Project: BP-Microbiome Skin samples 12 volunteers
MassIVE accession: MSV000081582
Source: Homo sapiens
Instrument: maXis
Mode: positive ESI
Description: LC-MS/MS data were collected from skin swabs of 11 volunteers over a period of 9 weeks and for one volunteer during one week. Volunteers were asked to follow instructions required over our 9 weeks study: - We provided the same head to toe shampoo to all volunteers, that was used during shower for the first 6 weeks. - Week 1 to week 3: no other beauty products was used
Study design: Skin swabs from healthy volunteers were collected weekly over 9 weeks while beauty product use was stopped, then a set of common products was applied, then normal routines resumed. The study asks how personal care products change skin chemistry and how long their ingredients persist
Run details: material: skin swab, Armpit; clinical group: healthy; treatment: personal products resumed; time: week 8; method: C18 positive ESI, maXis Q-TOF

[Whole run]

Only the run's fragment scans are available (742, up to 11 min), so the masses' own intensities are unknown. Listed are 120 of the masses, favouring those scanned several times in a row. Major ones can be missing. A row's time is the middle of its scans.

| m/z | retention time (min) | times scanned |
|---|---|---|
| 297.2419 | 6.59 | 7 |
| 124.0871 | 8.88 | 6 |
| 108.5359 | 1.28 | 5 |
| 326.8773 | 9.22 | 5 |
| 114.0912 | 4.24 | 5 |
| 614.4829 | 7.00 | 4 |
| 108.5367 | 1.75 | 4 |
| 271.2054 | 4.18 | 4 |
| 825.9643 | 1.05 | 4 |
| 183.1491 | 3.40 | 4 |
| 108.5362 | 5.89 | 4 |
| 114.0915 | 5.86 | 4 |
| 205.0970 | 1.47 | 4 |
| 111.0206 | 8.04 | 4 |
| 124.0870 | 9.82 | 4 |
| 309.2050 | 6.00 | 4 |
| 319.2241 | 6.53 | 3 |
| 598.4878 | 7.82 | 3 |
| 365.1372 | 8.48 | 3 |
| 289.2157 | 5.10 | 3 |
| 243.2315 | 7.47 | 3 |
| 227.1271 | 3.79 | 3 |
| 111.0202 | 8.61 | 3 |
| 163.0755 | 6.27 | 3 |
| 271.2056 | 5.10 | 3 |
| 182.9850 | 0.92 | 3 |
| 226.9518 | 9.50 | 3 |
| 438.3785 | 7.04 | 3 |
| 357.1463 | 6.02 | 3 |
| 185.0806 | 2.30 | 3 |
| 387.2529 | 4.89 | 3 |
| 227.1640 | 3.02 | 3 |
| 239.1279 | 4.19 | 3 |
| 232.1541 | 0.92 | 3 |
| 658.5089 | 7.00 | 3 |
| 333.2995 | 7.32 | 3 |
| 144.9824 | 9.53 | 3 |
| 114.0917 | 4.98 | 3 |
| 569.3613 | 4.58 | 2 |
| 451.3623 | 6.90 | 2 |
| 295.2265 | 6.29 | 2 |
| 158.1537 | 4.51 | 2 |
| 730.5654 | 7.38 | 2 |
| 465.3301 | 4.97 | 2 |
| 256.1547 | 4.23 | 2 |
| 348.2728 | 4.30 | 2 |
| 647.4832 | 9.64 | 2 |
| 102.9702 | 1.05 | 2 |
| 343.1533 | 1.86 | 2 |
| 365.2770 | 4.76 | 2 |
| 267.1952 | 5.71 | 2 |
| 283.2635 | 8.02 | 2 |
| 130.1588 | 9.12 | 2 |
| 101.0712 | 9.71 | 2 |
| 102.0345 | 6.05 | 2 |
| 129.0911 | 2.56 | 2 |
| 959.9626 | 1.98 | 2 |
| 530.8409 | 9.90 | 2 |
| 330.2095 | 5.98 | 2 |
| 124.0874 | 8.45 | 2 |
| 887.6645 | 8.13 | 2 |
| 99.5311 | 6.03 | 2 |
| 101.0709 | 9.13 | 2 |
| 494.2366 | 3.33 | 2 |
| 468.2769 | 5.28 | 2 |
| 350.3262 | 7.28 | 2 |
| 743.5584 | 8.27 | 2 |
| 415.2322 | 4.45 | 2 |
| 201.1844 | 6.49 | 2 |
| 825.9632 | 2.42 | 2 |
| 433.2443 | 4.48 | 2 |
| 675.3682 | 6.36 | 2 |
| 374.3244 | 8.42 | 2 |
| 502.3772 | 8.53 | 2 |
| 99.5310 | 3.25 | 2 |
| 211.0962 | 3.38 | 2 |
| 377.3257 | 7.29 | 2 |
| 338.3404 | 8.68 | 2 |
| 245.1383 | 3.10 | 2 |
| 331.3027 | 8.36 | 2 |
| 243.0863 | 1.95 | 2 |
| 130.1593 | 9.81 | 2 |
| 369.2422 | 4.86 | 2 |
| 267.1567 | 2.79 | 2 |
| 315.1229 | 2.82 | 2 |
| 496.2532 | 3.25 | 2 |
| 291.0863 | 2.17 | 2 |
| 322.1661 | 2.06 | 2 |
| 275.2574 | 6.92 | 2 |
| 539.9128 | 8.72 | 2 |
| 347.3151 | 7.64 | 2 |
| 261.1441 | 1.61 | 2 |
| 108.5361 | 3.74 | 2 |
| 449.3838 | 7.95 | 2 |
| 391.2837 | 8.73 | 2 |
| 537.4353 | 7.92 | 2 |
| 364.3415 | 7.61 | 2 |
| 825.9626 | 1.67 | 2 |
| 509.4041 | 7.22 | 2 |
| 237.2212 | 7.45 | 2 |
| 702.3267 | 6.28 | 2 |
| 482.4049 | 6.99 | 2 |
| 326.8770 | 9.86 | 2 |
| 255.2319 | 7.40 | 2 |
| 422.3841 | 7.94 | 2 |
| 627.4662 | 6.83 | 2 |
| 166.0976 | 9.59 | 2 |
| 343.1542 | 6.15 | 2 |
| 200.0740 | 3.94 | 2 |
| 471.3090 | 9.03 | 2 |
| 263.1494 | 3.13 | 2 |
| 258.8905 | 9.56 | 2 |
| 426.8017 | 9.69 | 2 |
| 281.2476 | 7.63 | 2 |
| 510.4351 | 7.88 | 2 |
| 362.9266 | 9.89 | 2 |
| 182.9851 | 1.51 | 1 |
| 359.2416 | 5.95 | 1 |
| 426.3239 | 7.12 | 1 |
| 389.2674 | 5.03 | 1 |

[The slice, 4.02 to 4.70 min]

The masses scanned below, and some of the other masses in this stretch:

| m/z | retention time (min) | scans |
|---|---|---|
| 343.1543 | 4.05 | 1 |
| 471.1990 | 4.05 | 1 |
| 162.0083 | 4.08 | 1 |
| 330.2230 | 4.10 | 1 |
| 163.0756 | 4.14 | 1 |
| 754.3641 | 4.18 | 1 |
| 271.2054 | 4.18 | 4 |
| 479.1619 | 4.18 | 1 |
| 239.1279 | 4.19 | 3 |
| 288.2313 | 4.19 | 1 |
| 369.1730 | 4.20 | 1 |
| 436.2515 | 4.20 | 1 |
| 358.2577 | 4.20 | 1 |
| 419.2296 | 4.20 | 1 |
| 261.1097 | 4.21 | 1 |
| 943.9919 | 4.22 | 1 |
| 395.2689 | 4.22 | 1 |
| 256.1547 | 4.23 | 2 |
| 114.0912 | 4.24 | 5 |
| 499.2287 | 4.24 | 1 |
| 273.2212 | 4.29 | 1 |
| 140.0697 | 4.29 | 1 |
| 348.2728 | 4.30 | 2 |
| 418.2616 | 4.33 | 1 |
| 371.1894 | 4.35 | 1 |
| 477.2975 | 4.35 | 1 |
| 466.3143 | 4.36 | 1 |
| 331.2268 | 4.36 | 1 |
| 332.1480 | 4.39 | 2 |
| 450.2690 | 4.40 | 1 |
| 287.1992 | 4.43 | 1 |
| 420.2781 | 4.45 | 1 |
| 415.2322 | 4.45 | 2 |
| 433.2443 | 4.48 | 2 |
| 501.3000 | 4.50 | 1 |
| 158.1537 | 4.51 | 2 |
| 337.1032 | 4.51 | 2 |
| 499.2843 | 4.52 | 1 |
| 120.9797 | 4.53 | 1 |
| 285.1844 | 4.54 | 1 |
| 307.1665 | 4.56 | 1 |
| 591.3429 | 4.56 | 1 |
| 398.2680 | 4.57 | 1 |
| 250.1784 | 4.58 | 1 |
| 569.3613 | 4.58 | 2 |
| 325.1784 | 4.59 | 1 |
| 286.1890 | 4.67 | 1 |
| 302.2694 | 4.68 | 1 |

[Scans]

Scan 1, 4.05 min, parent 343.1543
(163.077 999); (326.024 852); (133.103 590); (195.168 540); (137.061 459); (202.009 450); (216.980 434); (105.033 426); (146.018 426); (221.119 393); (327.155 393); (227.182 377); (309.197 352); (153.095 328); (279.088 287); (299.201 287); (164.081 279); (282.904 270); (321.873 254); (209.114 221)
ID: Ion formula probably C20H23O5+. A better scan would help confirm this. Much of the strong signal is not assigned to this ion.

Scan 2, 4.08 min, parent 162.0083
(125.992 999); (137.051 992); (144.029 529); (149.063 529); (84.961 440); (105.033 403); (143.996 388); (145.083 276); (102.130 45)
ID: Likely inorganic or metal-containing ion. A better scan would help confirm this. (p = 0.69)

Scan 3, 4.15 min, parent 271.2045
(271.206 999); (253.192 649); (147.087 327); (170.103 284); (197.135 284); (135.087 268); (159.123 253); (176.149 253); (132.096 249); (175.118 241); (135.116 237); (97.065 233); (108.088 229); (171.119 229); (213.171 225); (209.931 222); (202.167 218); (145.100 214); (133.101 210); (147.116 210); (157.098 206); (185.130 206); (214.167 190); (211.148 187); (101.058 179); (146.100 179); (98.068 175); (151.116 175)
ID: The ion is C19H27O+. A better scan would help confirm this. Much of the strong signal is not assigned to this ion.

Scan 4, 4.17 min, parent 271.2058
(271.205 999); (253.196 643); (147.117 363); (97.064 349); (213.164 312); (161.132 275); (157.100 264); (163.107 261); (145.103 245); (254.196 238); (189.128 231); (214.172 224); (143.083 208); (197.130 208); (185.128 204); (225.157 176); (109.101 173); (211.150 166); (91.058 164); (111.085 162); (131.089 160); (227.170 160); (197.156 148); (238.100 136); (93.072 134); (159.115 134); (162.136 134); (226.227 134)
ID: The ion is C19H27O+.

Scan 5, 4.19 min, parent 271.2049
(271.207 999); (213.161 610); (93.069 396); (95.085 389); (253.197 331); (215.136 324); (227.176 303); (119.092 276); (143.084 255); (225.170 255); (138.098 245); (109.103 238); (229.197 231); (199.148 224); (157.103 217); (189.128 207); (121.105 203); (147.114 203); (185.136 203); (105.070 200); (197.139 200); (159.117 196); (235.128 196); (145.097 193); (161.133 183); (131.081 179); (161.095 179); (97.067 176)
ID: The ion is C19H27O+. Much of the strong signal is not assigned to this ion.

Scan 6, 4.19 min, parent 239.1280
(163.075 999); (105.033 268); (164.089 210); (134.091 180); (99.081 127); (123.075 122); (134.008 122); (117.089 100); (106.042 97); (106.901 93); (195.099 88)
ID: Likely formula C13H18O4 ([M+H]+, ion C13H19O4+). (p = 0.93). Class: Benzene and substituted derivatives. A better scan would help confirm this.
Peaks: 163.075: C10H11O2+ (C3H8O2 lost); 105.033: C7H5O+; 99.081: C6H11O+

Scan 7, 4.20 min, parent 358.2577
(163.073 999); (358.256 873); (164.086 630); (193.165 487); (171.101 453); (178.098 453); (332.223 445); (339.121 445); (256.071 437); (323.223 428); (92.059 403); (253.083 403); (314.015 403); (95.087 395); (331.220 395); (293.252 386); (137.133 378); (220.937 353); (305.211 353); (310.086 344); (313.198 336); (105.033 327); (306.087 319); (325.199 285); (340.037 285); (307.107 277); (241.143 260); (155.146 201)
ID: Ion formula probably C19H36NO5+. This spectrum alone may not be enough to confirm it. Much of the strong signal is not assigned to this ion.

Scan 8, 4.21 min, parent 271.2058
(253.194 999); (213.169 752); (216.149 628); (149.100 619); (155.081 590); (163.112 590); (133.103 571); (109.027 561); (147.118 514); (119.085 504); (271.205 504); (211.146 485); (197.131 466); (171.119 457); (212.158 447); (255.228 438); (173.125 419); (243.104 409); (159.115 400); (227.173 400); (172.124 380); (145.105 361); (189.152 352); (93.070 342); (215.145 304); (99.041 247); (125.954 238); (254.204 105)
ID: Ion formula probably C19H27O+.

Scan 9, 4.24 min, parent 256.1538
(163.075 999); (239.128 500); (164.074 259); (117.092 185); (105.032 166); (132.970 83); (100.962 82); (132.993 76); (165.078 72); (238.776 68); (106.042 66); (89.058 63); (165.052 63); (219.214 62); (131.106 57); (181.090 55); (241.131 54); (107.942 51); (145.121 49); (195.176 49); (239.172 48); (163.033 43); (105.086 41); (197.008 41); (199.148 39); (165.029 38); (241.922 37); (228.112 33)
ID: Elutes with scan 6, and the two masses fit one molecule, C13H18O4, as [M+H]+ there and [M+NH4]+ here. So this ion is probably C13H22NO4+.
Peaks: 239.128: C13H19O4+ (NH3 lost); 163.075: C10H11O2+; 145.121: C8H17O2+; 131.106: C7H15O2+; 117.092: C6H13O2+; 105.032: C7H5O+; 89.058: C4H9O2+

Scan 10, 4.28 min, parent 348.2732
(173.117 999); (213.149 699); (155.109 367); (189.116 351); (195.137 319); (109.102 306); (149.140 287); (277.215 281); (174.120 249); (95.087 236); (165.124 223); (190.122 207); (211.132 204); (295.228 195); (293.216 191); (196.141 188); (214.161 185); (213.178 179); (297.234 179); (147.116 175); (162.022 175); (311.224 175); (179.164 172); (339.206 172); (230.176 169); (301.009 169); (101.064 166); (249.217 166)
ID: Ion formula probably C18H38NO5+. A better scan would help confirm this. Much of the strong signal is not assigned to this ion.

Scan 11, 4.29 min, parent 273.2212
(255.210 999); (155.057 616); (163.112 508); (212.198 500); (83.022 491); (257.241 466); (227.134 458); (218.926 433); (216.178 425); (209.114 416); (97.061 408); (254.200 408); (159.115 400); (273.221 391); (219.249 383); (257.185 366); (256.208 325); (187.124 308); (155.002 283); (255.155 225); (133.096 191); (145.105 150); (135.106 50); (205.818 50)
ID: The ion is C19H29O+. Much of the strong signal is not assigned to this ion.

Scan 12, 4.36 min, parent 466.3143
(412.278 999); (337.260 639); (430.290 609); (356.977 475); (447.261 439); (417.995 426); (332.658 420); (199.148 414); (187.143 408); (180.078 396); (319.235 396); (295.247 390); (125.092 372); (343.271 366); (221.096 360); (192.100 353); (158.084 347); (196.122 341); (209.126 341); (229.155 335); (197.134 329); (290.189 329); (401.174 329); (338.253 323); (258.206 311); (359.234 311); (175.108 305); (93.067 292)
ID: The ion is C26H44NO6+. A better scan would help confirm this.

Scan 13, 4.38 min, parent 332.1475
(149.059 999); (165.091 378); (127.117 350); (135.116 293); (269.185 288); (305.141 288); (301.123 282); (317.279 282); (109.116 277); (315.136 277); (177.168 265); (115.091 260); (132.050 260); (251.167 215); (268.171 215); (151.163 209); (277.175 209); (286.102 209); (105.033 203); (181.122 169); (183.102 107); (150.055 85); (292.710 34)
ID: Ion formula probably C18H22NO5+. A better scan would help confirm this.

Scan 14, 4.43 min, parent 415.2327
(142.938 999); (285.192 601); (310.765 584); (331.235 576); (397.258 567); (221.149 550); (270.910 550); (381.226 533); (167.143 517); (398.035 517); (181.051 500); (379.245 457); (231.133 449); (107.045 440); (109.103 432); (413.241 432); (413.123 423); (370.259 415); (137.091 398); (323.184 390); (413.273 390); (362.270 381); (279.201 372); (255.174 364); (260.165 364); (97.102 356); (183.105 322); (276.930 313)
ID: Ion formula probably C21H35O8+. Another ion of the same compound would help confirm this. Much of the strong signal is not assigned to this ion.

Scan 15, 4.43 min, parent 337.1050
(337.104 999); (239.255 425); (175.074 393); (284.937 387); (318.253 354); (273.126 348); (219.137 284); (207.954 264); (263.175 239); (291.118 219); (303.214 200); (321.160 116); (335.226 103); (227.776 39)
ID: Ion formula probably C18H18NaO5+. Another ion of the same compound would help confirm this. Much of the strong signal is not assigned to this ion.

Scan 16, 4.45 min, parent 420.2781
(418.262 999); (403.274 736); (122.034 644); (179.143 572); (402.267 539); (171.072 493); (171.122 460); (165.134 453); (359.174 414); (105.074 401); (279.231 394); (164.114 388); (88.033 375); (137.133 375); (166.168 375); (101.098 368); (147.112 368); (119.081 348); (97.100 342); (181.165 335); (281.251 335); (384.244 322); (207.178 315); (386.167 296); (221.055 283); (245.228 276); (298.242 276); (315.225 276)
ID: Neutral losses: H2O to 402.267. By mass alone: 137.133 C10H17+, 97.100 C7H13+. No confident formula. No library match.

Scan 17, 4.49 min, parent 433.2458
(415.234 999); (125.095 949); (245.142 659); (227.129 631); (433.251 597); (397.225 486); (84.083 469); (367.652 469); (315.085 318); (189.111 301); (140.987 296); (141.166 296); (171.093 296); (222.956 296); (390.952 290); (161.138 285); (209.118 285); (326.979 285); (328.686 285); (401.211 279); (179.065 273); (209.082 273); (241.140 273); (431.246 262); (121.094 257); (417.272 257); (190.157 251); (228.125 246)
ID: Neutral losses: H2O to 415.234, 2 H2O to 397.225. No confident formula. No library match.

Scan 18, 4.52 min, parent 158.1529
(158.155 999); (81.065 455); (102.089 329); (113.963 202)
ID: Ion formula probably C9H20NO+. A better scan would help confirm this.

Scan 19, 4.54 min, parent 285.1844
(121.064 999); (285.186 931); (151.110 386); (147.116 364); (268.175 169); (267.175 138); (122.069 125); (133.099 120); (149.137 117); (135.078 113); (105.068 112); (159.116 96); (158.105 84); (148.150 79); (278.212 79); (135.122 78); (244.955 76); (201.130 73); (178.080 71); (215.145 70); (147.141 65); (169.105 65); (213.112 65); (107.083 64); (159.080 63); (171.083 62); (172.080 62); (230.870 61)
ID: Likely Androsta-1,4-Dien-3,17-Dione, CC12C=CC(=O)C=C1CCC1C2CCC2(C)C(=O)CCC12 or a close isomer (C19H24O2, [M+H]+). A better scan would help confirm this. (p = 0.83).
Peaks: 285.186: precursor; 267.175: C19H23O+ (H2O lost); 159.116: C12H15+; 159.080: C11H11O+; 147.116: C11H15+; 121.064: C8H9O+
Structure candidates, most likely first: 32% Androsta-1,4-Dien-3,17-Dione, CC12C=CC(=O)C=C1CCC1C2CCC2(C)C(=O)CCC12 as [M+H]+; 10% CC12CCC3C(CCC4=CC(=O)C=CC43C)C1CC(=O)C2 as [M+H]+; 8% CC12C=CC(=O)C=C1CCC1C2CCC2(C)C(O)CCC12O as [M+H-H2O]+; 4% CC12C=CC(=O)C=C1CCC1C2CCC2(C)C(O)=CCC12 as [M+H]+; 46% something else

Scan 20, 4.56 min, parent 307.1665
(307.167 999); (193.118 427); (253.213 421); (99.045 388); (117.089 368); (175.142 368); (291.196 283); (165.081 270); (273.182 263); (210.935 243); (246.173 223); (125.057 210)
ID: Appears at about the same time as scan 19, and the two masses fit one molecule, C19H24O2, as [M+H]+ there and [M+Na]+ here. So this ion is probably C19H24NaO2+.

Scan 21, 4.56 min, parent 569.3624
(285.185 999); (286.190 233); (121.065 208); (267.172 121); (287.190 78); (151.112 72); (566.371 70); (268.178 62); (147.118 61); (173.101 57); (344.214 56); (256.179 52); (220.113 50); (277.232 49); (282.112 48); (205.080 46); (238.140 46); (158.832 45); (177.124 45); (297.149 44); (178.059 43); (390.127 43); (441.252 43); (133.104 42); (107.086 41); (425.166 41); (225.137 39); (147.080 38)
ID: Comes out with scan 19, and together they fit one molecule, C19H24O2, as [M+H]+ there and [2M+H]+ here. Likely Androsta-1,4-Dien-3,17-Dione, CC12C=CC(=O)C=C1CCC1C2CCC2(C)C(=O)CCC12 or a close isomer (C19H24O2, [2M+H]+). Another ion of the same compound would help confirm this. (p = 0.72).
Peaks: 297.149: C19H21O3+; 285.185: C19H25O2+; 267.172: C19H23O+; 151.112: C10H15O+; 121.065: C8H9O+; 107.086: C8H11+

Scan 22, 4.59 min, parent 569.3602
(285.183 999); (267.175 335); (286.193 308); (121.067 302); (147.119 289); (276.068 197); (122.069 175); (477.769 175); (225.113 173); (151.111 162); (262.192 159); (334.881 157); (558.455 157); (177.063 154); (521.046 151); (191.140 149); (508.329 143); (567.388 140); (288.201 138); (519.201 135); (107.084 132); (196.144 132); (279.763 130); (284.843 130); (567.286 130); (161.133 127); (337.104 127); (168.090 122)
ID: Appears at about the same time as scan 19, and together they fit one molecule, C19H24O2, as [M+H]+ there and [2M+H]+ here. So this ion is probably C38H49O4+.

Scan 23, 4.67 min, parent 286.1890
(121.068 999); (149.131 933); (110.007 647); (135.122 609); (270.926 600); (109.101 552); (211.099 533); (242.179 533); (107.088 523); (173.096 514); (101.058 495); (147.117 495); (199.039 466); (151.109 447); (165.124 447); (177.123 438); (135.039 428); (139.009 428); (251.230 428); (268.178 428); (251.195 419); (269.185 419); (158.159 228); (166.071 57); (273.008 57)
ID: Neutral losses: H2O to 268.178. By mass alone: 147.117 C11H15+, 109.101 C8H13+. No confident formula. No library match.

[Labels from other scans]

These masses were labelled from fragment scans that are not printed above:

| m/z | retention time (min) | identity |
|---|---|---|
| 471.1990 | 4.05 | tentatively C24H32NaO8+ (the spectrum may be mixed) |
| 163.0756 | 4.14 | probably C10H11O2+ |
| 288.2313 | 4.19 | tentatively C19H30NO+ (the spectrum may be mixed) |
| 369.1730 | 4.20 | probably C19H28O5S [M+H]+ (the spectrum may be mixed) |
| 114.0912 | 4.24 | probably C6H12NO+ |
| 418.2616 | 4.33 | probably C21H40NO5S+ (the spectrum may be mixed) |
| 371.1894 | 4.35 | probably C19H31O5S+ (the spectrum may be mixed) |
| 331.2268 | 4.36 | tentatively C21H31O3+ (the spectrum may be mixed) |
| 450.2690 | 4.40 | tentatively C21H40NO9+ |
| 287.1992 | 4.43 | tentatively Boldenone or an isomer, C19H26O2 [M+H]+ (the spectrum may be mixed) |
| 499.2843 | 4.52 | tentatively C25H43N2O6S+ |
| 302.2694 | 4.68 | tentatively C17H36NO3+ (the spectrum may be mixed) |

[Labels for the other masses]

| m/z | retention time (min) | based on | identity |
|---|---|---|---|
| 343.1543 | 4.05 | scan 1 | tentatively C20H23O5+ (the spectrum may be mixed) |
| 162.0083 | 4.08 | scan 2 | probably an inorganic or metal-containing ion |
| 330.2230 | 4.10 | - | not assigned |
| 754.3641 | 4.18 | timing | probably [2M+NH4]+ of the molecule that gives 369.1730 (C19H28O5S) |
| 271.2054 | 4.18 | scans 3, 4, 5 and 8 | probably C19H27O+ (the spectrum may be mixed) |
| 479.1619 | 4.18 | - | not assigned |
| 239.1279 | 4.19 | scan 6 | probably C13H18O4 [M+H]+ |
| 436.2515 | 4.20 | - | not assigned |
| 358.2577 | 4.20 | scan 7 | tentatively C19H36NO5+ (the spectrum may be mixed) |
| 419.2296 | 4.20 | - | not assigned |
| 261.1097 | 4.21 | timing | probably [M+Na]+ of the molecule that gives 239.1279 (C13H18O4) |
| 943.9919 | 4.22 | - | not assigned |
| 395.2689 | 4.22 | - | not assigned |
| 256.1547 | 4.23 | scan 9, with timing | probably [M+NH4]+ of the molecule that gives 239.1279 (C13H18O4) |
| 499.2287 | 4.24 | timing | probably [2M+Na]+ of the molecule that gives 239.1279 (C13H18O4) |
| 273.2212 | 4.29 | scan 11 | probably C19H29O+ (the spectrum may be mixed) |
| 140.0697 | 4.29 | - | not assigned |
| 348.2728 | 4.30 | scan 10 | tentatively C18H38NO5+ (the spectrum may be mixed) |
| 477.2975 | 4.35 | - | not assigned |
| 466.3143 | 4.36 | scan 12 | probably C26H44NO6+ |
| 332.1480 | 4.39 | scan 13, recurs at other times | tentatively C18H22NO5+ (perhaps background, or a peak's tail) |
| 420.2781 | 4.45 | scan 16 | not assigned |
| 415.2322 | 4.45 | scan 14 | tentatively C21H35O8+ (the spectrum may be mixed) |
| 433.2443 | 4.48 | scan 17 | not assigned |
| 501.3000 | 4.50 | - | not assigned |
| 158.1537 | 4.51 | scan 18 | tentatively C9H20NO+ |
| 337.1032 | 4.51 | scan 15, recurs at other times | tentatively C18H18NaO5+ (the spectrum may be mixed) (perhaps background, or a peak's tail) |
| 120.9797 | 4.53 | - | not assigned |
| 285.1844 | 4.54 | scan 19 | likely Androsta-1,4-Dien-3,17-Dione or an isomer, C19H24O2 [M+H]+ |
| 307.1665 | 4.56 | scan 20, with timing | probably [M+Na]+ of the molecule that gives 285.1844 (likely Androsta-1,4-Dien-3,17-Dione or an isomer) |
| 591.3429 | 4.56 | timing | probably [2M+Na]+ of the molecule that gives 285.1844 (likely Androsta-1,4-Dien-3,17-Dione or an isomer) |
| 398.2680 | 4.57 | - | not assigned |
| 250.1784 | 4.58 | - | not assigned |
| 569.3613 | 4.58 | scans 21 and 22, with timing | probably [2M+H]+ of the molecule that gives 285.1844 (likely Androsta-1,4-Dien-3,17-Dione or an isomer) |
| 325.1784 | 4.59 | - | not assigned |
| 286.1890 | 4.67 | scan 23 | not assigned |

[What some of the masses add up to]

- At 4.19 min, 4 masses probably come from one molecule, C13H18O4: 239.1279 [M+H]+, 261.1097 [M+Na]+, 256.1547 [M+NH4]+ and 499.2287 [2M+Na]+.
- At 4.20 min, 2 masses probably come from one molecule, C19H28O5S: 369.1730 [M+H]+ and 754.3641 [2M+NH4]+.
- At 4.54 min, 4 masses probably come from one molecule, likely Androsta-1,4-Dien-3,17-Dione or an isomer (C19H24O2): 285.1844 [M+H]+, 307.1665 [M+Na]+, 569.3613 [2M+H]+ and 591.3429 [2M+Na]+.